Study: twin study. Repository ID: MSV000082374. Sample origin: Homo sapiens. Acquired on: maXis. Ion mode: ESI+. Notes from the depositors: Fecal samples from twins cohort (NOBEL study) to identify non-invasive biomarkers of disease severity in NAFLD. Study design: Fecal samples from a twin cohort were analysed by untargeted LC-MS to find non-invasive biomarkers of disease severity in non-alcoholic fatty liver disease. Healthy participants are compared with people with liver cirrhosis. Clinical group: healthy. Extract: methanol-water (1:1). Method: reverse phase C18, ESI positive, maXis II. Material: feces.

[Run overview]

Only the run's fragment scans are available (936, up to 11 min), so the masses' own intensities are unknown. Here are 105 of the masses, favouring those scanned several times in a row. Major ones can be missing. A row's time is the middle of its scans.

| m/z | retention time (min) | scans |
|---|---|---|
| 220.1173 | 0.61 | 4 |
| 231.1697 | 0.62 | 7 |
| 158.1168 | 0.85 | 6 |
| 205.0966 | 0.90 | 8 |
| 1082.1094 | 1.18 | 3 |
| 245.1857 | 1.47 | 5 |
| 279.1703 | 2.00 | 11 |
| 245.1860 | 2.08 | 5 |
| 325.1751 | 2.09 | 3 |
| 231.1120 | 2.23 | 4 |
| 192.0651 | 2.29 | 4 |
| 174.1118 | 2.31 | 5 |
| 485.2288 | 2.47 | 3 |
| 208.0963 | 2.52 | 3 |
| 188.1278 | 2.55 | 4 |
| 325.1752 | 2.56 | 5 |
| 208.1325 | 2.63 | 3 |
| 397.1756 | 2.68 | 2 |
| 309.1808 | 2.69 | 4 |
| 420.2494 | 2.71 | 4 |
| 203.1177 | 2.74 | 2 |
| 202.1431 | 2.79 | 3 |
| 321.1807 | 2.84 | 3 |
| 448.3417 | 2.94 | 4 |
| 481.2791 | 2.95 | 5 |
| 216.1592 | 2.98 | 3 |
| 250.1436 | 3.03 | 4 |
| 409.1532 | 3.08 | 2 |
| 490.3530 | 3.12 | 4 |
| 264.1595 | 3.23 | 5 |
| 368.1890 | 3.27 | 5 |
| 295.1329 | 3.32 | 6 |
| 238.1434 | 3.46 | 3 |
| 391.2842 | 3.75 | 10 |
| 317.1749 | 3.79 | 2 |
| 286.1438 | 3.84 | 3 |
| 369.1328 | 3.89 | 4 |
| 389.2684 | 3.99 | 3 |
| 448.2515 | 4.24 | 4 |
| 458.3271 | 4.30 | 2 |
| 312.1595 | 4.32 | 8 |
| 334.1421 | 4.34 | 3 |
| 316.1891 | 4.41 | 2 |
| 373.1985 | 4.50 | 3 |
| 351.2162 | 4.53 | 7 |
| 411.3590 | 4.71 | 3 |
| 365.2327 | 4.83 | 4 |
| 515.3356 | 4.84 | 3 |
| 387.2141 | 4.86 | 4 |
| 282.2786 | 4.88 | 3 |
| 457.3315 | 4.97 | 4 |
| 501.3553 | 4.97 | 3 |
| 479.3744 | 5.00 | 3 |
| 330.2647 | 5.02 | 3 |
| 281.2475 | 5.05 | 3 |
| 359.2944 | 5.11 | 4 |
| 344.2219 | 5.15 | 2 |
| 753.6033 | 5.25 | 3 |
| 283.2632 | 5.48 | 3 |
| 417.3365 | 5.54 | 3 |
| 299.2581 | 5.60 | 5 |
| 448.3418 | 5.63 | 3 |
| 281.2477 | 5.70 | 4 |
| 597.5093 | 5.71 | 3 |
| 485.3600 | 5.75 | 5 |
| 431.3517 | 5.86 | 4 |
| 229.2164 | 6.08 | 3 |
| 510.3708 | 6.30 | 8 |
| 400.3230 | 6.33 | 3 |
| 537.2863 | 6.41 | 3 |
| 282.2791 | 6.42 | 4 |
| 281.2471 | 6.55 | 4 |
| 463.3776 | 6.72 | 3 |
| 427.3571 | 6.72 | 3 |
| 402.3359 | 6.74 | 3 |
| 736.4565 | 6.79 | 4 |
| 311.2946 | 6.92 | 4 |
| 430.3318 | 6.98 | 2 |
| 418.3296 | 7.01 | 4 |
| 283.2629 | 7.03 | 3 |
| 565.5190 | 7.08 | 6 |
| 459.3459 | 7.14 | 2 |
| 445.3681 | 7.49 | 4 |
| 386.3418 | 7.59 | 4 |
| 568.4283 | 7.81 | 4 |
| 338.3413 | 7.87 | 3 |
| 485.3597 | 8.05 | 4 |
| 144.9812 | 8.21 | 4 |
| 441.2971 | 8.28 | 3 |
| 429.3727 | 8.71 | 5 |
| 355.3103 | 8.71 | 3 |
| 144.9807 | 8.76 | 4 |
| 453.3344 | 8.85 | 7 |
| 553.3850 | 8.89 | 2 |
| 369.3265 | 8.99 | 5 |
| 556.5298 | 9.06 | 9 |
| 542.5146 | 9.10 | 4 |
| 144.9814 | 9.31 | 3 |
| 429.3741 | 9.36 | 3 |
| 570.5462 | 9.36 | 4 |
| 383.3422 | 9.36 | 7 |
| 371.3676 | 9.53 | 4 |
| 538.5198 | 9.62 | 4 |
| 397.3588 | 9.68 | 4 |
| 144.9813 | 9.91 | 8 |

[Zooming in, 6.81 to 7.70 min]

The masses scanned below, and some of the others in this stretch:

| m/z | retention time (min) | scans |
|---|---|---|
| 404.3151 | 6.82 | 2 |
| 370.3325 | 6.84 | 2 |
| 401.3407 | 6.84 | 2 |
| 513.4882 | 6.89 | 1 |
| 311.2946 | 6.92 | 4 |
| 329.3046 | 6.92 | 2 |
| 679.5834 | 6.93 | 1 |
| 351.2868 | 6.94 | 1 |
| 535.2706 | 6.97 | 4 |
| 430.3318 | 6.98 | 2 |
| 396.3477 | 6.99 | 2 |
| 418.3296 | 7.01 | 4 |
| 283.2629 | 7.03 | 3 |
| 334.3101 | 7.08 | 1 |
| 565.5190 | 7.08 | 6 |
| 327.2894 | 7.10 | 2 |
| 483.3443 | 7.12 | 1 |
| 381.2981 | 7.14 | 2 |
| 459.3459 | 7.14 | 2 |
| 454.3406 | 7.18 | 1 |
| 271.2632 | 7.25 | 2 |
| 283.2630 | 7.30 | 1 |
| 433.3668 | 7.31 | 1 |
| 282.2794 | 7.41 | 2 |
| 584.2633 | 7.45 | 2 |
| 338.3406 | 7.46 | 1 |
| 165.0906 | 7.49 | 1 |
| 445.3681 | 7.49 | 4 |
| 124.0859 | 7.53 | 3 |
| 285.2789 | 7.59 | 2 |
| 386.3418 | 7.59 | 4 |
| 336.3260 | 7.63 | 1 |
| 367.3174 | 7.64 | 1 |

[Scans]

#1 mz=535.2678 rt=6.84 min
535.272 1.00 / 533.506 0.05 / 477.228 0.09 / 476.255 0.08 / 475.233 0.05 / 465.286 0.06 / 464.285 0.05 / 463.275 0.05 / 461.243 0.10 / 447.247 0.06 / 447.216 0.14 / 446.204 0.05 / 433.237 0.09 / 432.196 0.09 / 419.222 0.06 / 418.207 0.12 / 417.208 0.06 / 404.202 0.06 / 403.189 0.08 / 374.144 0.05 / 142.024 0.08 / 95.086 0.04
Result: Small ions: 95.086 C7H11+. No formula scored well. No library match.

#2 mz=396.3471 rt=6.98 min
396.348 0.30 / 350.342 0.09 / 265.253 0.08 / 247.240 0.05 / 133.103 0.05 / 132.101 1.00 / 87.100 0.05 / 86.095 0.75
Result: FA 18:1 amide of leucine, C24H45NO3, [M+H]+ (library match). Double-bond position and branching are not determined.
Peak formulas, by exact mass:
86.095 = C5H12N+
132.101 = C6H14NO2+
247.240 = C18H31+ (loss of C6H15NO3)
265.253 = C18H33O+ (loss of C6H13NO2)
350.342 = C23H44NO+ (loss of CH2O2)
396.348 = C24H46NO3+ (precursor)

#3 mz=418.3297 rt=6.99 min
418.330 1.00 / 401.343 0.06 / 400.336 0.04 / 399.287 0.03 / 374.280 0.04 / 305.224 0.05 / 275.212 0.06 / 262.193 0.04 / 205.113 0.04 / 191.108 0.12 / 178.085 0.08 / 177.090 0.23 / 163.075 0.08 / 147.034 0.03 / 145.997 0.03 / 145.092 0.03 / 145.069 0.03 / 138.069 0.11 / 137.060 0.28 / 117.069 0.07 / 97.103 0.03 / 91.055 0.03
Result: Elutes with scan 2, and the two masses fit one molecule, C24H45NO3, as [M+H]+ there and [M+Na]+ here. The ion is then C24H45NNaO3+.

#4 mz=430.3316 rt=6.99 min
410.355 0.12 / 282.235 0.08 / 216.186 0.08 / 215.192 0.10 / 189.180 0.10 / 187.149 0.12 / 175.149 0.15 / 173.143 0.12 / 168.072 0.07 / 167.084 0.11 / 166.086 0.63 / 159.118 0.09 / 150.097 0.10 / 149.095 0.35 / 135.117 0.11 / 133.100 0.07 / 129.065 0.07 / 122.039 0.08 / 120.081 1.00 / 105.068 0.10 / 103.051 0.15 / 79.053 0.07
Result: Ion formula C27H44NO3+; adduct and structure open. (p = 0.98).
Peak formulas, by exact mass:
120.081 = C8H10N+
133.100 = C10H13+
135.117 = C10H15+
149.095 = C10H13O+
166.086 = C9H12NO2+
167.084 = C13H11+
175.149 = C13H19+
187.149 = C14H19+

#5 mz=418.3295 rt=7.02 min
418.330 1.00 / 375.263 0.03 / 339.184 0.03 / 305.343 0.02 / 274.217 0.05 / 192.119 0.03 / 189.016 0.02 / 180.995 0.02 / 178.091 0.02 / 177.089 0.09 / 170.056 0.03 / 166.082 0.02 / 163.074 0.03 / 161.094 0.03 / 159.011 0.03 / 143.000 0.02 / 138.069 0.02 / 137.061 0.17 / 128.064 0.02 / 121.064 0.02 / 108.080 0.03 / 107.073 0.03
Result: Appears at about the same time as scan 2, and the two masses fit one molecule, C24H45NO3, as [M+H]+ there and [M+Na]+ here. Without that clue: Best ion formula, uncertain: C26H44NO3+. A better scan would help confirm this.

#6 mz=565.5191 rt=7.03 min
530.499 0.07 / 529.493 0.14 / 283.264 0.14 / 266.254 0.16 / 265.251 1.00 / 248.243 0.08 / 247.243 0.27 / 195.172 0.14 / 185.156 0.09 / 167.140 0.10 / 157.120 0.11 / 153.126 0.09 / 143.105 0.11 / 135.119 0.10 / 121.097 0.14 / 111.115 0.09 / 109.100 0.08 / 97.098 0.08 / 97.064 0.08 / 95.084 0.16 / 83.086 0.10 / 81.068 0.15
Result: Ion formula C36H69O4+; adduct and structure open. A better scan would help confirm this.

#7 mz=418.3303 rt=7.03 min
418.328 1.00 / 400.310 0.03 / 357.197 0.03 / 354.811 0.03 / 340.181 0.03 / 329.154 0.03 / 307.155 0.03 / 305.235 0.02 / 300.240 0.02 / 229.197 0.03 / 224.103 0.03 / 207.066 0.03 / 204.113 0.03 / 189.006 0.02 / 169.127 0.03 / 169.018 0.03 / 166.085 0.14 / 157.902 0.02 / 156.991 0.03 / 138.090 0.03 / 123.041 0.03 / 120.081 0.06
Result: Comes out with scan 2, and the two masses fit one molecule, C24H45NO3, as [M+H]+ there and [M+Na]+ here. That would make the ion C24H45NNaO3+.

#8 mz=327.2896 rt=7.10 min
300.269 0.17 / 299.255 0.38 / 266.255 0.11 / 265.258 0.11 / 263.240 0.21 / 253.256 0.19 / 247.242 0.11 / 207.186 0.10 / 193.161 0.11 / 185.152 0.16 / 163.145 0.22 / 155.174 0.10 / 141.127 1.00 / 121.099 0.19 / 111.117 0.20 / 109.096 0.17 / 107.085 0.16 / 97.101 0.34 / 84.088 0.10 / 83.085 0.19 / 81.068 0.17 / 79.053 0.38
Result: Best ion formula, uncertain: C20H39O3+.

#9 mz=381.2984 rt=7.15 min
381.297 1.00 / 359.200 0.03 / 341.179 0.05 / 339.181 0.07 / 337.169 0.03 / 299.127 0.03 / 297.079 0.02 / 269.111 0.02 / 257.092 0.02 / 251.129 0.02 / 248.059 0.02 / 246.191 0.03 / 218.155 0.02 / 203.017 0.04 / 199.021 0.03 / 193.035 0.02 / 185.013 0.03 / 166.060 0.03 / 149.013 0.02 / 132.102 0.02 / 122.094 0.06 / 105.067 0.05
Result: Best ion formula, uncertain: C21H42NaO4+. This ion alone may not settle the call.

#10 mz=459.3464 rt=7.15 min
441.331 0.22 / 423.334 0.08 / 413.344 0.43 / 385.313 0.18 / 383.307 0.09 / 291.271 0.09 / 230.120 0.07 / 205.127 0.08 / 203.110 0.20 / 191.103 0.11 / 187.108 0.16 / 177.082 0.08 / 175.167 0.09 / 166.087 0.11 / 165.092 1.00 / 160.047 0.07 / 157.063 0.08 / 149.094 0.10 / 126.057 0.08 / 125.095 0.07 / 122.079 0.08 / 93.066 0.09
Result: Best ion formula, uncertain: C29H47O4+. A better scan would help confirm this.

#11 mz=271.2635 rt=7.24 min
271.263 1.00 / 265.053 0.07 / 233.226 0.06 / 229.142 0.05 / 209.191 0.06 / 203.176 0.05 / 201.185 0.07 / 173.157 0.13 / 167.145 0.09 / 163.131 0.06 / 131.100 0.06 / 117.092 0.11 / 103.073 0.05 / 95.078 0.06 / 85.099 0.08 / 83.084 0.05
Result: Likely formula C17H34O2 ([M+H]+, ion C17H35O2+).

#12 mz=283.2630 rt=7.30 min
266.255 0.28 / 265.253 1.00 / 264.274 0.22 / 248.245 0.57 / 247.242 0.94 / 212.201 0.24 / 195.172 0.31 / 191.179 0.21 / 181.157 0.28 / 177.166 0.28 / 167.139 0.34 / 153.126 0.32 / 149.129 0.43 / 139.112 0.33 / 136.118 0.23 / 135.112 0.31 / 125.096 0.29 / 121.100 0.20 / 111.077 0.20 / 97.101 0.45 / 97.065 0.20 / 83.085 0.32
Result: Ion formula C18H35O2+; adduct and structure open.

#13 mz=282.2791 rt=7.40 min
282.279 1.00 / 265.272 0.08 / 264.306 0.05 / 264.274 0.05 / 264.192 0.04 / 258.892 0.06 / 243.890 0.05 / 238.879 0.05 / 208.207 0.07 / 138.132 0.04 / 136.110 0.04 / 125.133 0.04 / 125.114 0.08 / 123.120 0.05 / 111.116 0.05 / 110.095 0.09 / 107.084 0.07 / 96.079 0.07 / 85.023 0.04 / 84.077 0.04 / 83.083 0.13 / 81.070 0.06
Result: Best ion formula, uncertain: C18H36NO+. A better scan would help confirm this.

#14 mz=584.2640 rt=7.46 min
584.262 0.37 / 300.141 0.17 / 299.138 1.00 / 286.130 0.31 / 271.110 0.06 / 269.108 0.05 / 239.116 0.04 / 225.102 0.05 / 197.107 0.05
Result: Best ion formula, uncertain: C30H39ClN5O5+. A better scan would help confirm this. (p = 0.77).
Peak formulas, by exact mass:
197.107 = C13H13N2+
269.108 = C18H18Cl+
584.262 = C30H39ClN5O5+ (precursor)

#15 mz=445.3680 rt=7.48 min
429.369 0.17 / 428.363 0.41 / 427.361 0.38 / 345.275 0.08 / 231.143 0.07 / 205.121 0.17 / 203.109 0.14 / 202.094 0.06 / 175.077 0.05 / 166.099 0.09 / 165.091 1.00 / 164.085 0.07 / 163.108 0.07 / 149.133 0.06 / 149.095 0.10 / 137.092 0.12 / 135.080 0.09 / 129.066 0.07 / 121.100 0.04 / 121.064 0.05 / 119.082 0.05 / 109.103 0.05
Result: Likely formula C29H48O3 ([M+H]+, ion C29H49O3+). (p = 0.81). Likely class: Prenol lipids.
Structure candidates for C29H48O3 [M+H]+, most likely first:
0.04 Cc1c(C)c2c(c(C)c1O)CC(=O)C(C)(CCCC(C)CCCC(C)CCCC(C)C)O2
0.03 Cc1c(C)c2c(c(C)c1O)CCC(C)(CCCC(C)CCCC(C)CCCC(C)C=O)O2 (in silico)
0.03 Cc1c(C)c2c(c(C)c1O)CCC(C)(CCCC(C)CCCC(C)CCCC1(C)CO1)O2 (in silico)
0.90 none of these
Peak formulas, by exact mass:
121.064 = C8H9O+
121.100 = C9H13+
135.080 = C9H11O+
149.095 = C10H13O+
165.091 = C10H13O2+
205.121 = C13H17O2+
428.363 = C29H48O2+•

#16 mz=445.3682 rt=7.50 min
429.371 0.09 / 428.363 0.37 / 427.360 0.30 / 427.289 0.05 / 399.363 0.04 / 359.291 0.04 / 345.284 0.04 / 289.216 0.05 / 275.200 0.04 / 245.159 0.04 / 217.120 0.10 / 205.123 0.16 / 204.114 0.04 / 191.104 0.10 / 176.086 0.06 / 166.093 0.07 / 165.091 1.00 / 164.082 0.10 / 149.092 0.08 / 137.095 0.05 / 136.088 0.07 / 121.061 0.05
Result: Likely formula C29H48O3 ([M+H]+, ion C29H49O3+). (p = 0.81).
Structure candidates for C29H48O3 [M+H]+, most likely first:
0.04 Cc1c(C)c2c(c(C)c1O)CC(=O)C(C)(CCCC(C)CCCC(C)CCCC(C)C)O2
0.03 Cc1c(C)c2c(c(C)c1O)CCC(C)(CCCC(C)CCCC(C)CCCC(C)C=O)O2 (in silico)
0.03 Cc1c(C)c2c(c(C)c1O)CCC(C)(CCCC(C)CCCC(C)CCCC1(C)CO1)O2 (in silico)
0.90 none of these
Peak formulas, by exact mass:
137.095 = C9H13O+
165.091 = C10H13O2+
205.123 = C13H17O2+
217.120 = C14H17O2+
275.200 = C18H27O2+ (loss of C11H22O)
289.216 = C19H29O2+ (loss of C10H20O)
359.291 = C24H39O2+ (loss of C5H10O)
399.363 = C28H47O+ (loss of CH2O2)
428.363 = C29H48O2+•

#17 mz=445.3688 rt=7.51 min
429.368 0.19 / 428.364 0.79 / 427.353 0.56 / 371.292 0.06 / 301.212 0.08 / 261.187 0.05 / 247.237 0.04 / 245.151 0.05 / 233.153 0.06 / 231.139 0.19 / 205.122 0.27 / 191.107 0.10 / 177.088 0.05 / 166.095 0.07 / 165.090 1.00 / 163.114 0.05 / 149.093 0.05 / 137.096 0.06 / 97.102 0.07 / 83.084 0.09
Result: Likely formula C29H48O3 ([M+H]+, ion C29H49O3+). (p = 0.83). Likely class: Prenol lipids.
Structure candidates for C29H48O3 [M+H]+, most likely first:
0.04 Cc1c(C)c2c(c(C)c1O)CC(=O)C(C)(CCCC(C)CCCC(C)CCCC(C)C)O2
0.03 Cc1c(C)c2c(c(C)c1O)CCC(C)(CCCC(C)CCCC(C)CCCC(C)C=O)O2 (in silico)
0.03 Cc1c(C)c2c(c(C)c1O)CCC(C)(CCCC(C)CCCC(C)CCCC1(C)CO1)O2 (in silico)
0.90 none of these
Peak formulas, by exact mass:
137.096 = C9H13O+
165.090 = C10H13O2+
191.107 = C12H15O2+
205.122 = C13H17O2+
231.139 = C15H19O2+
233.153 = C15H21O2+
245.151 = C16H21O2+
371.292 = C25H39O2+ (loss of C4H10O)
427.353 = C29H47O2+ (loss of H2O)
428.364 = C29H48O2+•

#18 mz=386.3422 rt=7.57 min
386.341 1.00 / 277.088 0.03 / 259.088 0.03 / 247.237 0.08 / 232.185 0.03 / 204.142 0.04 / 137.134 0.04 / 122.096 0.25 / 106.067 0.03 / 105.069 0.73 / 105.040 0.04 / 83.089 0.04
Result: Likely formula C26H43NO ([M+H]+, ion C26H44NO+). A better scan would help confirm this. (p = 0.92).
Peak formulas, by exact mass:
105.069 = C8H9+
122.096 = C8H12N+
386.341 = C26H44NO+ (precursor)

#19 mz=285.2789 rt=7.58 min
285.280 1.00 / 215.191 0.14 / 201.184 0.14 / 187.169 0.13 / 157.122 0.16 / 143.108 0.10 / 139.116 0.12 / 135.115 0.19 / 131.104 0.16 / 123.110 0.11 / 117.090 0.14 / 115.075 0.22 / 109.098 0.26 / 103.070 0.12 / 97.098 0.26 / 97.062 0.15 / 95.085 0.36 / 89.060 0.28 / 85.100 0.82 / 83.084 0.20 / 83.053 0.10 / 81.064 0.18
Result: Likely formula C18H36O2 ([M+H]+, ion C18H37O2+). (p = 0.77).
Structure candidates for C18H36O2 [M+H]+, most likely first:
0.11 7,15-dimethylhexadecanoic acid, CC(C)CCCCCCCC(C)CCCCCC(=O)O
0.07 stearic acid, CCCCCCCCCCCCCCCCCC(=O)O
0.82 none of these
Peak formulas, by exact mass:
83.084 = C6H11+
85.100 = C6H13+
95.085 = C7H11+
115.075 = C6H11O2+ (loss of C12H26)
117.090 = C6H13O2+ (loss of C12H24)
135.115 = C10H15+
157.122 = C9H17O2+ (loss of C9H20)
187.169 = C11H23O2+ (loss of C7H14)
201.184 = C12H25O2+ (loss of C6H12)
285.280 = C18H37O2+ (precursor)

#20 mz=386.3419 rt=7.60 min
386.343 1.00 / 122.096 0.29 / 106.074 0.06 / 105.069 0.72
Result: A weak lead: FA 18:1 amide of phenethylamine, C26H43NO, [M+H]+. (p = 0.51).
Peak formulas, by exact mass:
105.069 = C8H9+
122.096 = C8H12N+
386.343 = C26H44NO+ (precursor)

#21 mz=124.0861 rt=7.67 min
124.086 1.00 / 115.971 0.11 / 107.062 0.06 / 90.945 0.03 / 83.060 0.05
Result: Best ion formula, uncertain: C6H10N3+.

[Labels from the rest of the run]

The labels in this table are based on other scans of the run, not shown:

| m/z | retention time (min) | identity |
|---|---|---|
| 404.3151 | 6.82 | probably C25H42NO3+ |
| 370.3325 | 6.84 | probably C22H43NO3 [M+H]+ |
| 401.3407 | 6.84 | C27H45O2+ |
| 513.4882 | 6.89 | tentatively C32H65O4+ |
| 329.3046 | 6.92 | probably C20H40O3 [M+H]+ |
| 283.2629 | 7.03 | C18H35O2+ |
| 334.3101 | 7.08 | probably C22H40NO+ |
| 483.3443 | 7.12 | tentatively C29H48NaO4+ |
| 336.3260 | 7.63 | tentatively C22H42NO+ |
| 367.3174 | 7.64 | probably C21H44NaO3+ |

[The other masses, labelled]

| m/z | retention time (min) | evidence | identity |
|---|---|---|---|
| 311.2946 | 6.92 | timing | probably [M+H-H2O]+ of the molecule that gives 329.3046 (C20H40O3) |
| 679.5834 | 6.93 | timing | probably [2M+Na]+ of the molecule that gives 329.3046 (C20H40O3) |
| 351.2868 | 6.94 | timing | probably [M+Na]+ of the molecule that gives 329.3046 (C20H40O3) |
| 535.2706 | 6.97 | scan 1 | no label |
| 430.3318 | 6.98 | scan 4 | C27H44NO3+ |
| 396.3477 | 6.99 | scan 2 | putatively FA 18:1 amide of leucine, C24H45NO3 [M+H]+ |
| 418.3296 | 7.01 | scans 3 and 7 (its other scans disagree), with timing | probably [M+Na]+ of the molecule that gives 396.3477 (putatively FA 18:1 amide of leucine) |
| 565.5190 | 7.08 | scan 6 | probably C36H69O4+ |
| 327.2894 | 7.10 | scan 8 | tentatively C20H39O3+ |
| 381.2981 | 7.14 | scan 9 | tentatively C21H42NaO4+ |
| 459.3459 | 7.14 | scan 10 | tentatively C29H47O4+ |
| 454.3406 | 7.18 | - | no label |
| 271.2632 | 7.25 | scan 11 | probably C17H34O2 [M+H]+ |
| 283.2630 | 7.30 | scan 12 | probably C18H35O2+ |
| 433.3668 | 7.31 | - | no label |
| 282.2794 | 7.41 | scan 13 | tentatively C18H36NO+ |
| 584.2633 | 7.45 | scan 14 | tentatively C30H39ClN5O5+ |
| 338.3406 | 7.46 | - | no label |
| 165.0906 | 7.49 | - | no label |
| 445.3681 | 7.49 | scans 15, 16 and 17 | probably C29H48O3 [M+H]+ |
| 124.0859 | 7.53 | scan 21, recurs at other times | tentatively C6H10N3+ (perhaps background, or a peak's tail) |
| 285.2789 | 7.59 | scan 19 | probably C18H36O2 [M+H]+ |
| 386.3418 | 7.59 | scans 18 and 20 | tentatively FA 18:1 amide of phenethylamine, C26H43NO [M+H]+ |

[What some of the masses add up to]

- At 6.92 min, 4 masses probably come from one molecule, C20H40O3: 329.3046 [M+H]+, 351.2868 [M+Na]+, 311.2946 [M+H-H2O]+ and 679.5834 [2M+Na]+.
- At 6.99 min, 2 masses probably come from one molecule, putatively FA 18:1 amide of leucine (C24H45NO3): 396.3477 [M+H]+ and 418.3296 [M+Na]+.